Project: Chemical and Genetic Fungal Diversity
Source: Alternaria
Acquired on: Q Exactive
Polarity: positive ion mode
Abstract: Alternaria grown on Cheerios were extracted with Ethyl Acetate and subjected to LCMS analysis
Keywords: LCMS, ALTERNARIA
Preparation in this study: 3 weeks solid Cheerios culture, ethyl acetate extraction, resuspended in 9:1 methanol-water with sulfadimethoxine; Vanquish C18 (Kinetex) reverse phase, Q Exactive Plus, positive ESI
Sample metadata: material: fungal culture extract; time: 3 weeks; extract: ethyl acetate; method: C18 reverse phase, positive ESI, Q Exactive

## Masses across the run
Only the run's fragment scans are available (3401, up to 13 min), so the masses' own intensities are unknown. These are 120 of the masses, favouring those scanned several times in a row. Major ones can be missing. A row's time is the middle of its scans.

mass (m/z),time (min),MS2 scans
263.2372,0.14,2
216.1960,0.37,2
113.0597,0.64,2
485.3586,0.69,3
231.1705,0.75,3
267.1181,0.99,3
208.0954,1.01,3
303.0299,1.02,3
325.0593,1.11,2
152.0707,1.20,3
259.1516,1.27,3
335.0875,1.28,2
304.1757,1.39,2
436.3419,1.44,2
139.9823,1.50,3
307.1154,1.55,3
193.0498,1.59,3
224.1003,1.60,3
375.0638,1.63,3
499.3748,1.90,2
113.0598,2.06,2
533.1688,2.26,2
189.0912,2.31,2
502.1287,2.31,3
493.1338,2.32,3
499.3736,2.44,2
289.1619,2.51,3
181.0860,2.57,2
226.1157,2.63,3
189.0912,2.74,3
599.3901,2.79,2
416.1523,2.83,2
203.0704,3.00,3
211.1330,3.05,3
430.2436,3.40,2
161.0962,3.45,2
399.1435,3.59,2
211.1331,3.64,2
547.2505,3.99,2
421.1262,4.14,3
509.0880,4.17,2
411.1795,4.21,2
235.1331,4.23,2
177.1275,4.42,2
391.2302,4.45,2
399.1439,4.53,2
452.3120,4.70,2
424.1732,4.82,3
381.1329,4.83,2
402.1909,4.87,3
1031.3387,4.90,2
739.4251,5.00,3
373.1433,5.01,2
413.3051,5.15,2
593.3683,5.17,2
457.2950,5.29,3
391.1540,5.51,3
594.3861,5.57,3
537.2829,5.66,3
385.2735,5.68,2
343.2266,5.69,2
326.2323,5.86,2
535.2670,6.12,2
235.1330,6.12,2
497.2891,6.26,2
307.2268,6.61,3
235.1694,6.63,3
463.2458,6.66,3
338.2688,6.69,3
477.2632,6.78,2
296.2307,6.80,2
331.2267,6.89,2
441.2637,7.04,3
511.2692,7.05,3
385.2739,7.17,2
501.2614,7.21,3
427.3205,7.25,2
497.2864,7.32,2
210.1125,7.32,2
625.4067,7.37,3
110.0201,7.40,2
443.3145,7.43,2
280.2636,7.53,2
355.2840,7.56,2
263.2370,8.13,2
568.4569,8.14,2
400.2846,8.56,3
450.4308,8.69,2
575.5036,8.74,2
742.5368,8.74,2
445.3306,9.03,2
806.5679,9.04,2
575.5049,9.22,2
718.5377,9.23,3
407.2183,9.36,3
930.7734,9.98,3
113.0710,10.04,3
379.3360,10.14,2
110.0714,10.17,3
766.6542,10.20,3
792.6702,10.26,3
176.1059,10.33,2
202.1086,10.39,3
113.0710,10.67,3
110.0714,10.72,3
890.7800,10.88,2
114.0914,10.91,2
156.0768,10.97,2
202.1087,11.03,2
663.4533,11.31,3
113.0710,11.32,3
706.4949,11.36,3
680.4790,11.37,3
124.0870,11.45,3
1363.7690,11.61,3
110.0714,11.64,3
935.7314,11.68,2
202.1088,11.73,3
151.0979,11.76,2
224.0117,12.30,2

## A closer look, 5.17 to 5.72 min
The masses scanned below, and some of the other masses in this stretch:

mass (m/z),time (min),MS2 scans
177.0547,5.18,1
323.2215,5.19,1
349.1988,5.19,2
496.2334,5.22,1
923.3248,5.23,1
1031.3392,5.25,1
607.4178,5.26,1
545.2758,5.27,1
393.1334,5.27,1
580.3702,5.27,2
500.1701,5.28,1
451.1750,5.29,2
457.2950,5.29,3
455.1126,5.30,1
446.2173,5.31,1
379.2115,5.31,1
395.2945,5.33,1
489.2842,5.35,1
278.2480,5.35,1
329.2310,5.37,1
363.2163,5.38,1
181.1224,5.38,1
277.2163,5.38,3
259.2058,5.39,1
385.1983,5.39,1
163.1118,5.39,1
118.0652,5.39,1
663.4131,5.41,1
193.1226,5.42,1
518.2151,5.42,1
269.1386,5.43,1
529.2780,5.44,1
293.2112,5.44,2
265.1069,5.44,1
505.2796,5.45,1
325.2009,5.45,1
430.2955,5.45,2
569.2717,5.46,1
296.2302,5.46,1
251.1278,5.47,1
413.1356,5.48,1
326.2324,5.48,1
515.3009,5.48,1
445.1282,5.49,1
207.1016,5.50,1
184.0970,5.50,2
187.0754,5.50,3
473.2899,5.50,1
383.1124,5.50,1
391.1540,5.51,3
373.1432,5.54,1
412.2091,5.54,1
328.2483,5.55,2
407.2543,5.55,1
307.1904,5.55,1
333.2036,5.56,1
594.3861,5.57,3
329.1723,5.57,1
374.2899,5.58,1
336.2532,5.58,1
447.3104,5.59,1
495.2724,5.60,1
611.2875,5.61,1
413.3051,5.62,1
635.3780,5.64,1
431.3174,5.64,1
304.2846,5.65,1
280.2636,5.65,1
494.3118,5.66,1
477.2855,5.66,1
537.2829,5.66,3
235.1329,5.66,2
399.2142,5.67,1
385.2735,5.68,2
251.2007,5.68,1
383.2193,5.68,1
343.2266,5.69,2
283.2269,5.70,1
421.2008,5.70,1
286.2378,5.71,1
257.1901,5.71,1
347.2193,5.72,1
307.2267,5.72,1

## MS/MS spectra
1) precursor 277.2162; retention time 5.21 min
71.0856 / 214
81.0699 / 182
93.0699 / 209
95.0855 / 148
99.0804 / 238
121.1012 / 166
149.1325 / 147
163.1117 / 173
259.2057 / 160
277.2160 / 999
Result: Composition C18H29O2+; not identified further. Confidence 1.00.

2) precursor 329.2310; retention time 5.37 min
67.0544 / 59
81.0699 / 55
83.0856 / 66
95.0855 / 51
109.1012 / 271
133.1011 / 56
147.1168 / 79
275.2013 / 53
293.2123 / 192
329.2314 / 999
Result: Small ions: 147.1168 C11H15+, 133.1011 C10H13+, 109.1012 C8H13+, 83.0856 C6H11+, 67.0544 C5H7+. No formula scored well. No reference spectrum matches.

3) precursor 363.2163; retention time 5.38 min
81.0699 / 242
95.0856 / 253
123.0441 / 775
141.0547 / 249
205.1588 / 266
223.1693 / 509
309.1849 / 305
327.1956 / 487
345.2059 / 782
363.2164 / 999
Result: Fragment formulas: 345.2059 C21H29O4+, 327.1956 C21H27O3+, 309.1849 C21H25O2+, 223.1693 C14H23O2+, 205.1588 C14H21O+, 123.0441 C7H7O2+. Composition C21H31O5+; not identified further. Confidence 1.00.

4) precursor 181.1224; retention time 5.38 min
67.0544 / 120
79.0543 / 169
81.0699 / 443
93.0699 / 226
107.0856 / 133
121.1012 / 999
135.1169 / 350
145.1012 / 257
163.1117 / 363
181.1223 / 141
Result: Assigned product ions: 121.1012 C9H13+, 81.0699 C6H9+. Likely formula C11H16O2 ([M+H]+, ion C11H17O2+). Confidence 0.88.

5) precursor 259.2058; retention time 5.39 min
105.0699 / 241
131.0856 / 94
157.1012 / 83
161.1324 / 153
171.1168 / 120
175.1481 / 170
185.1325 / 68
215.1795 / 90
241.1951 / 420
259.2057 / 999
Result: Fragments: 241.1951 C18H25+, 175.1481 C13H19+, 105.0699 C8H9+. Composition C18H27O+; not identified further. Confidence 1.00.

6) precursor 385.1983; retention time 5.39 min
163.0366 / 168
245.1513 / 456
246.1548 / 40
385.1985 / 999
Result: Likely formula C21H30O5 ([M+Na]+, ion C21H30NaO5+). Confidence 0.72.
Structure candidates for C21H30O5 [M+Na]+, most likely first:
6% Talarolutin A, CC1CC(=O)C2=C(O1)OC1(C)CCC3C(C)(C)C(O)CC(=O)C3(C)C1C2
4% CC1CC(=O)C2=C(O1)OC1(C)CCC3(O)C(C)(C)CCC(=O)C3(C)C1C2
90% not listed

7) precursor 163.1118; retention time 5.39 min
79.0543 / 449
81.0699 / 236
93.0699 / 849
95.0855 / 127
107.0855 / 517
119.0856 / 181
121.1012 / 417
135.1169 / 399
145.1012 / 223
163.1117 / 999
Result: Comes out with scan 4, and the two masses fit one molecule, C11H16O2, as [M+H]+ there and [M+H-H2O]+ here. The ion is then C11H15O+.

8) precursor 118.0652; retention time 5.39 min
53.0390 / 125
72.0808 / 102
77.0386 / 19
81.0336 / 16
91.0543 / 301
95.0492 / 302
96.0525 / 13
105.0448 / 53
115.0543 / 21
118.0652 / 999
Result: Losses from the precursor: HCN to 91.0543. Composition C8H8N+; not identified further.

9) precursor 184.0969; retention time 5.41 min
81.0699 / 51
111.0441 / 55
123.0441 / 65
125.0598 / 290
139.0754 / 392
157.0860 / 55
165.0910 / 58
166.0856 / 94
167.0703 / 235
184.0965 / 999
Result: Likely formula C9H13NO3 ([M+H]+, ion C9H14NO3+). Confidence 0.93.
Structure candidates for C9H13NO3 [M+H]+, most likely first:
20% 3-Aipta, CC(=O)C1=C(O)C(C(C)C)NC1=O
80% not listed

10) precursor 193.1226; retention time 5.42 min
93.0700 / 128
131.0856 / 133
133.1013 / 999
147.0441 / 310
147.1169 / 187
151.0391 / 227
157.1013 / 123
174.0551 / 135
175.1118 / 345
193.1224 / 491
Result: Losses from the precursor: H2O to 175.1118, 2 H2O to 157.1013, CH2O2 to 147.1169, C2H4O2 to 133.1013. Fragments: 175.1118 C12H15O+, 133.1013 C10H13+. Likely Jasmonic acid, CCC=CCC1C(=O)CCC1CC(=O)O or a close isomer (C12H18O3, [M+H-H2O]+). Confidence 0.77.
Structure candidates for C12H18O3 [M+H-H2O]+, most likely first:
22% Jasmonic acid, CCC=CCC1C(=O)CCC1CC(=O)O
78% not listed

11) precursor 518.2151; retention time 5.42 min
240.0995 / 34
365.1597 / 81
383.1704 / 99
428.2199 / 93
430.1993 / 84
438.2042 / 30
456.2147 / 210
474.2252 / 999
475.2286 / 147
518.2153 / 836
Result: Losses from the precursor: CO2 to 474.2252. Likely formula C28H33NO7 ([M+Na]+, ion C28H33NNaO7+). Confidence 0.98.

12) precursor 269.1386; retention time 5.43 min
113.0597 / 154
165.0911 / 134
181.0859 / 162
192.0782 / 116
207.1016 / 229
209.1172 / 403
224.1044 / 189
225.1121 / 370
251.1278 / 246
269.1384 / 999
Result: Composition C14H21O5+; not identified further. Confidence 1.00.

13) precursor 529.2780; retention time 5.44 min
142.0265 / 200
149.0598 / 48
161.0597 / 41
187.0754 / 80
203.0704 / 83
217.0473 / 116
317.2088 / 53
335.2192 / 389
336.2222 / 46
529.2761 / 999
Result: Likely formula C28H42O8 ([M+Na]+, ion C28H42NaO8+). A better scan would help confirm this. Confidence 0.75.

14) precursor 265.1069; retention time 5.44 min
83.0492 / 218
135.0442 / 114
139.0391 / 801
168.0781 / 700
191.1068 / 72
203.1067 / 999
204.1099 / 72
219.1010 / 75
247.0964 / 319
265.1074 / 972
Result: Fragment formulas: 247.0964 C14H15O4+, 203.1067 C13H15O2+, 139.0391 C7H7O3+. Composition C14H17O5+; not identified further. May be an in-source fragment. Confidence 1.00.

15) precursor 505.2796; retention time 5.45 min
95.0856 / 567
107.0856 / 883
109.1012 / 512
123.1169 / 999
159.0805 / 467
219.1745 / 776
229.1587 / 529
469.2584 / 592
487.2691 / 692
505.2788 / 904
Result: Assigned ions: 123.1169 C9H15+, 107.0856 C8H11+. Ion formula probably C28H41O8+. Confidence 0.85.

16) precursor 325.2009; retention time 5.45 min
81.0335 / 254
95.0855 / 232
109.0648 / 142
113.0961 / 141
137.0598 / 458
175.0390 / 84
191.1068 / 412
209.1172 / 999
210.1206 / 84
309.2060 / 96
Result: Composition C18H29O5+; not identified further. Confidence 0.93.

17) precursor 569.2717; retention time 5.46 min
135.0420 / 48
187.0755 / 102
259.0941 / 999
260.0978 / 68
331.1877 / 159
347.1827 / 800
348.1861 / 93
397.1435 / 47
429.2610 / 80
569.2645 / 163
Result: Ion formula probably C30H42NaO9+. Confidence 0.61.

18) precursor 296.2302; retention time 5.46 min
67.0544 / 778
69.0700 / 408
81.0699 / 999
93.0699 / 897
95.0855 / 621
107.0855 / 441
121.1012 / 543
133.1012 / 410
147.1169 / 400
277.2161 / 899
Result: Likely formula C18H30O3 ([M+H]+, ion C18H31O3+). The selected precursor is its M+1 isotope peak. Confidence 0.88.

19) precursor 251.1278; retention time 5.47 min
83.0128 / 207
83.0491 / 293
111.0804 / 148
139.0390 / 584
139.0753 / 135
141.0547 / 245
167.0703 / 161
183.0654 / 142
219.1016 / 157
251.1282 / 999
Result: Assigned product ions: 219.1016 C13H15O3+, 167.0703 C9H11O3+, 141.0547 C7H9O3+, 139.0390 C7H7O3+, 83.0491 C5H7O+, 83.0128 C4H3O2+. Composition C14H19O4+; not identified further. Confidence 1.00. Class: Pyrans.

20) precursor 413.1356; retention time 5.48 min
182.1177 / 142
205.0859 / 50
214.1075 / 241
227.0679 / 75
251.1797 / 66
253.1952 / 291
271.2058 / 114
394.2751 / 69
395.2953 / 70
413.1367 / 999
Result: No formula scored well. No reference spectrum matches.

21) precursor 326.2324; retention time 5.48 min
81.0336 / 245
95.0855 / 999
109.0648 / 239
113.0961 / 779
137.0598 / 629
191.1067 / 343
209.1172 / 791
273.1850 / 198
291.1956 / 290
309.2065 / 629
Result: Composition C18H32NO4+; not identified further. Confidence 1.00.

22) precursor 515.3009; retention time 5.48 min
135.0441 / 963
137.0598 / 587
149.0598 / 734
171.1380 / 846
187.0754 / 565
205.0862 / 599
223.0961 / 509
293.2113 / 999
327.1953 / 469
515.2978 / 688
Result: Ion formula probably C30H43O7+. Confidence 0.63.

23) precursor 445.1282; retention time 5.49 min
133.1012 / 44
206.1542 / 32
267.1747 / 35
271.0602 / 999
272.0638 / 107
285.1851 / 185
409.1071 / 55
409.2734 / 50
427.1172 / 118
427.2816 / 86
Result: Losses from the precursor: H2O to 427.1172. Ion formula probably C26H21O7+. Confidence 0.83.
Structure candidates for C26H20O7 [M+H]+, most likely first:
7% COc1ccc(C=C2Oc3c(ccc4c3C(c3ccc(O)c(OC)c3)CC(=O)O4)C2=O)cc1
4% Imbricatonol, CC(=O)c1c(C)cc2c(c1O)C(=O)C(c1ccc3cc(C)c(C(C)=O)c(O)c3c1O)=CC2=O
89% not listed

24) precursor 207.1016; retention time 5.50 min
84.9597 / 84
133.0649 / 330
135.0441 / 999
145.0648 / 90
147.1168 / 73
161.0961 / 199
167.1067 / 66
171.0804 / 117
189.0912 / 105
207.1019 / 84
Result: Composition C12H15O3+; not identified further. Confidence 1.00.
Structure candidates for C12H16O4 [M+H-H2O]+, most likely first:
10% 1-(1,3-Dihydro-4-hydroxy-1-isobenzofuran, CC(O)C(O)CC1OCc2c(O)cccc21
90% not listed

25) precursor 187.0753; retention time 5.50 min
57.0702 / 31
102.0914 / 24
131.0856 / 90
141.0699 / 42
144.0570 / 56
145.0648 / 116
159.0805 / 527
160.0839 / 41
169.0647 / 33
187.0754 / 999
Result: Peaks explained: 169.0647 C12H9O+, 159.0805 C11H11O+, 145.0648 C10H9O+, 141.0699 C11H9+, 131.0856 C10H11+. Composition C12H11O2+; not identified further. Confidence 1.00.

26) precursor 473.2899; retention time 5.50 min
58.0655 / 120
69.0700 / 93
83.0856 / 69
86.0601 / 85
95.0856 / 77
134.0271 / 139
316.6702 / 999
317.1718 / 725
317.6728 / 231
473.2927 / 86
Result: Composition C28H41O6+; not identified further. A better scan would help confirm this. Much of the strong signal is not assigned to this ion.

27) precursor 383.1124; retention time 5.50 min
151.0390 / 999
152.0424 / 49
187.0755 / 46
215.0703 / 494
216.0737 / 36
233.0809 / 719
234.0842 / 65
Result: Tentatively mitorubrin, CC=CC1=CC2=CC(=O)C(C)(OC(=O)c3c(C)cc(O)cc3O)C(=O)C2=CO1 (C21H18O7, [M+H]+). Confidence 0.56.
Structure candidates, most likely first:
56% mitorubrin, CC=CC1=CC2=CC(=O)C(C)(OC(=O)c3c(C)cc(O)cc3O)C(=O)C2=CO1 as [M+H]+
3% Purpurquinone C, CC=CC1=CC2=CC(=O)C(C)(OC(=O)c3c(C)cc(O)cc3O)C(=O)C2(O)CO1 as [M+H-H2O]+
3% Talaraculone F, Cc1cc(O)cc(O)c1C(=O)OC1C2=COC(C=CCO)=CC2=CC(=O)C1(C)O as [M+H-H2O]+
38% not listed

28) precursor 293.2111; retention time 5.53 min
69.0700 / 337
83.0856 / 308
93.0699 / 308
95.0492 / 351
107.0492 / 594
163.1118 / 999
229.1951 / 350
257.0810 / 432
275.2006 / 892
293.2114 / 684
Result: Fragment formulas: 275.2006 C18H27O2+, 163.1118 C11H15O+, 107.0492 C7H7O+, 95.0492 C6H7O+. Composition C18H29O3+; not identified further. Confidence 1.00.

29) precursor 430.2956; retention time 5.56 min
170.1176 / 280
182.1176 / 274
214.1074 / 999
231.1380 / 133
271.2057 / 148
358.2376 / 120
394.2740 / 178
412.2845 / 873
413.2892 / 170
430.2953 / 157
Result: C26H39NO4, [M+H]+: CCC(C)c1c(O)c(C(=O)C2C3C(C)CC(C)CC3C=CC2C2(C)OC2C)c(O)n1C or an isomer (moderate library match).

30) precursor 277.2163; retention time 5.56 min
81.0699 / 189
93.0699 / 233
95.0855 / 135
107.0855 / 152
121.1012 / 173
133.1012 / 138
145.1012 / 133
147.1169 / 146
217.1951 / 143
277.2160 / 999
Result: Assigned ions: 217.1951 C16H25+, 147.1169 C11H15+, 121.1012 C9H13+, 107.0855 C8H11+, 93.0699 C7H9+, 81.0699 C6H9+. Composition C18H29O2+; not identified further. Confidence 1.00.

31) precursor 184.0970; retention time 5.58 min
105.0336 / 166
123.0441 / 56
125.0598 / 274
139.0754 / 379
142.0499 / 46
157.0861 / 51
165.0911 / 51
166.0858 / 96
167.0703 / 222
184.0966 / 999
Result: Peaks explained: 167.0703 C9H11O3+, 139.0754 C8H11O2+, 125.0598 C7H9O2+, 105.0336 C7H5O+. Composition C9H14NO3+; not identified further. Confidence 1.00.

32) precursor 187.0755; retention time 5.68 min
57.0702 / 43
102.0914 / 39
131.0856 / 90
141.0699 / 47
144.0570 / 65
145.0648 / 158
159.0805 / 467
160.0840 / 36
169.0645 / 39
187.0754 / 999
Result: Composition C12H11O2+; not identified further. Confidence 1.00.

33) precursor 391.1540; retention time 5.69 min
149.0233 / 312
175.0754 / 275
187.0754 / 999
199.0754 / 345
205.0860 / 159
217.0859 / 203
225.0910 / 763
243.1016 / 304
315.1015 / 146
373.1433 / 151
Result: Losses from the precursor: H2O to 373.1433. Fragment formulas: 225.0910 C15H13O2+, 199.0754 C13H11O2+, 187.0754 C12H11O2+, 149.0233 C8H5O3+. Likely formula C24H22O5 ([M+H]+, ion C24H23O5+). Confidence 0.82.

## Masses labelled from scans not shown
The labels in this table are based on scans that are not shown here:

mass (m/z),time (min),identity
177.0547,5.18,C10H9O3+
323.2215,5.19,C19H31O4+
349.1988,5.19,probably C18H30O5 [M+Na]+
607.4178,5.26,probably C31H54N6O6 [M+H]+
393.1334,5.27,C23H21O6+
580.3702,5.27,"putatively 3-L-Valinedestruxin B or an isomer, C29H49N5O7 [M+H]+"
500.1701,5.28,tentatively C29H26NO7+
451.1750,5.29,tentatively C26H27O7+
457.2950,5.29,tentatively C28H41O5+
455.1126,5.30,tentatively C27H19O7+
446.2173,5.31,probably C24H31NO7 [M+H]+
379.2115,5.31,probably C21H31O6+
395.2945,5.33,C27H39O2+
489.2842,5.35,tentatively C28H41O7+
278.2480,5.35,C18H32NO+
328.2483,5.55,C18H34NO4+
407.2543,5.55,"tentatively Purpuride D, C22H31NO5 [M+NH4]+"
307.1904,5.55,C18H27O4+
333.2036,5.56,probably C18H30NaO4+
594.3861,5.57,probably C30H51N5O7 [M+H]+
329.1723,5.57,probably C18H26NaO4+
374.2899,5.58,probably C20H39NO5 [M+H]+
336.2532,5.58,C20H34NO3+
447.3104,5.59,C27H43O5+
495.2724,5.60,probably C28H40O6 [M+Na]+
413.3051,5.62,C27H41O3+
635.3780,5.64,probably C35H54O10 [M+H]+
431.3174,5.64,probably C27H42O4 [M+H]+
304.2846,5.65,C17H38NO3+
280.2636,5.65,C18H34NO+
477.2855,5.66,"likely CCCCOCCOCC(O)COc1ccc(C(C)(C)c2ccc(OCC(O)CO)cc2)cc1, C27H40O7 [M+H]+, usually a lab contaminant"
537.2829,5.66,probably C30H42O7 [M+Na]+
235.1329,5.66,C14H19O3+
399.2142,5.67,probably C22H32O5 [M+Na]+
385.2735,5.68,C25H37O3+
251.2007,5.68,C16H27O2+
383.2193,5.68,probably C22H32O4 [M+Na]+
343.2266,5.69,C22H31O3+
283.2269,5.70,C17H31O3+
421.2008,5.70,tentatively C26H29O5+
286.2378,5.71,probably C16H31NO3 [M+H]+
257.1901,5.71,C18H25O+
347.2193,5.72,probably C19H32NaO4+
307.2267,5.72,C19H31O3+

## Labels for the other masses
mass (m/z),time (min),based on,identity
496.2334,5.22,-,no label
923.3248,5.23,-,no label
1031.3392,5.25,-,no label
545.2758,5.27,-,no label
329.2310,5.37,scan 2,no label
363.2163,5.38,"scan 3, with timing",probably [M+H]+ of the molecule that gives 385.1983 (C21H30O5)
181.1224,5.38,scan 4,probably C11H16O2 [M+H]+
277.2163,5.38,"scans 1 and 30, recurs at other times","C18H29O2+ (perhaps background, or a peak's tail)"
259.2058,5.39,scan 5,C18H27O+
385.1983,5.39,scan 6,probably C21H30O5 [M+Na]+
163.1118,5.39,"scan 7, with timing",probably [M+H-H2O]+ of the molecule that gives 181.1224 (C11H16O2)
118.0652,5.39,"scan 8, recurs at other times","probably C8H8N+ (perhaps background, or a peak's tail)"
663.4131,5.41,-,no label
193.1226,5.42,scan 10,"likely Jasmonic acid or an isomer, C12H18O3 [M+H-H2O]+"
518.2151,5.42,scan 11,probably C28H33NO7 [M+Na]+
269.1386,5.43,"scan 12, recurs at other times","C14H21O5+ (perhaps background, or a peak's tail)"
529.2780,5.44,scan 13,probably C28H42O8 [M+Na]+
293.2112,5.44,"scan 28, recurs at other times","C18H29O3+ (perhaps background, or a peak's tail)"
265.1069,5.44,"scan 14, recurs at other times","C14H17O5+ (perhaps background, or a peak's tail)"
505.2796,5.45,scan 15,tentatively C28H41O8+
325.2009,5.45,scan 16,C18H29O5+
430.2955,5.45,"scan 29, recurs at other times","tentatively CCC(C)c1c(O)c(C(=O)C2C3C(C)CC(C)CC3C=CC2C2(C)OC2C)c(O)n1C or an isomer, C26H39NO4 [M+H]+ (perhaps background, or a peak's tail)"
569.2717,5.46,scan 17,tentatively C30H42NaO9+
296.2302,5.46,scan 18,perhaps an isotope peak of C18H31O3+
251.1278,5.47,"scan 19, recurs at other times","C14H19O4+ (perhaps background, or a peak's tail)"
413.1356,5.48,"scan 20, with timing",probably [M+Na]+ of the molecule that gives 391.1540 (C24H22O5)
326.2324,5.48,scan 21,C18H32NO4+
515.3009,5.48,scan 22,tentatively C30H43O7+
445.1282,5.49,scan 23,tentatively C26H21O7+
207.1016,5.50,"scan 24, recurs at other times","C12H15O3+ (perhaps background, or a peak's tail)"
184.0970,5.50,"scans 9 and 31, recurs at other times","probably C9H13NO3 [M+H]+ (perhaps background, or a peak's tail)"
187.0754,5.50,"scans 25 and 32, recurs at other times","C12H11O2+ (perhaps background, or a peak's tail)"
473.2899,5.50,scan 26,probably C28H41O6+ (the spectrum may be mixed)
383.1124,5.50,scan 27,"tentatively mitorubrin, C21H18O7 [M+H]+"
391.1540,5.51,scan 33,probably C24H22O5 [M+H]+
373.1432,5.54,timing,probably [M+H-H2O]+ of the molecule that gives 391.1540 (C24H22O5)
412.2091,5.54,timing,probably [M+Na]+ of the molecule that gives 407.2543 (tentatively Purpuride D)
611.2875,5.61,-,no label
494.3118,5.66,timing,"probably [M+NH4]+ of the molecule that gives 477.2855 (C27H40O7), usually a lab contaminant"

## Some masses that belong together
- At 5.38 min, 2 masses probably come from one molecule, C11H16O2: 181.1224 [M+H]+ and 163.1118 [M+H-H2O]+.
- At 5.39 min, 2 masses probably come from one molecule, C21H30O5: 385.1983 [M+Na]+ and 363.2163 [M+H]+.
- At 5.51 min, 3 masses probably come from one molecule, C24H22O5: 391.1540 [M+H]+, 413.1356 [M+Na]+ and 373.1432 [M+H-H2O]+.
- At 5.55 min, 2 masses probably come from one molecule, tentatively Purpuride D (C22H31NO5): 407.2543 [M+NH4]+ and 412.2091 [M+Na]+.
- At 5.66 min, 2 masses probably come from one molecule, likely CCCCOCCOCC(O)COc1ccc(C(C)(C)c2ccc(OCC(O)CO)cc2)cc1 (C27H40O7), usually a lab contaminant: 477.2855 [M+H]+ and 494.3118 [M+NH4]+.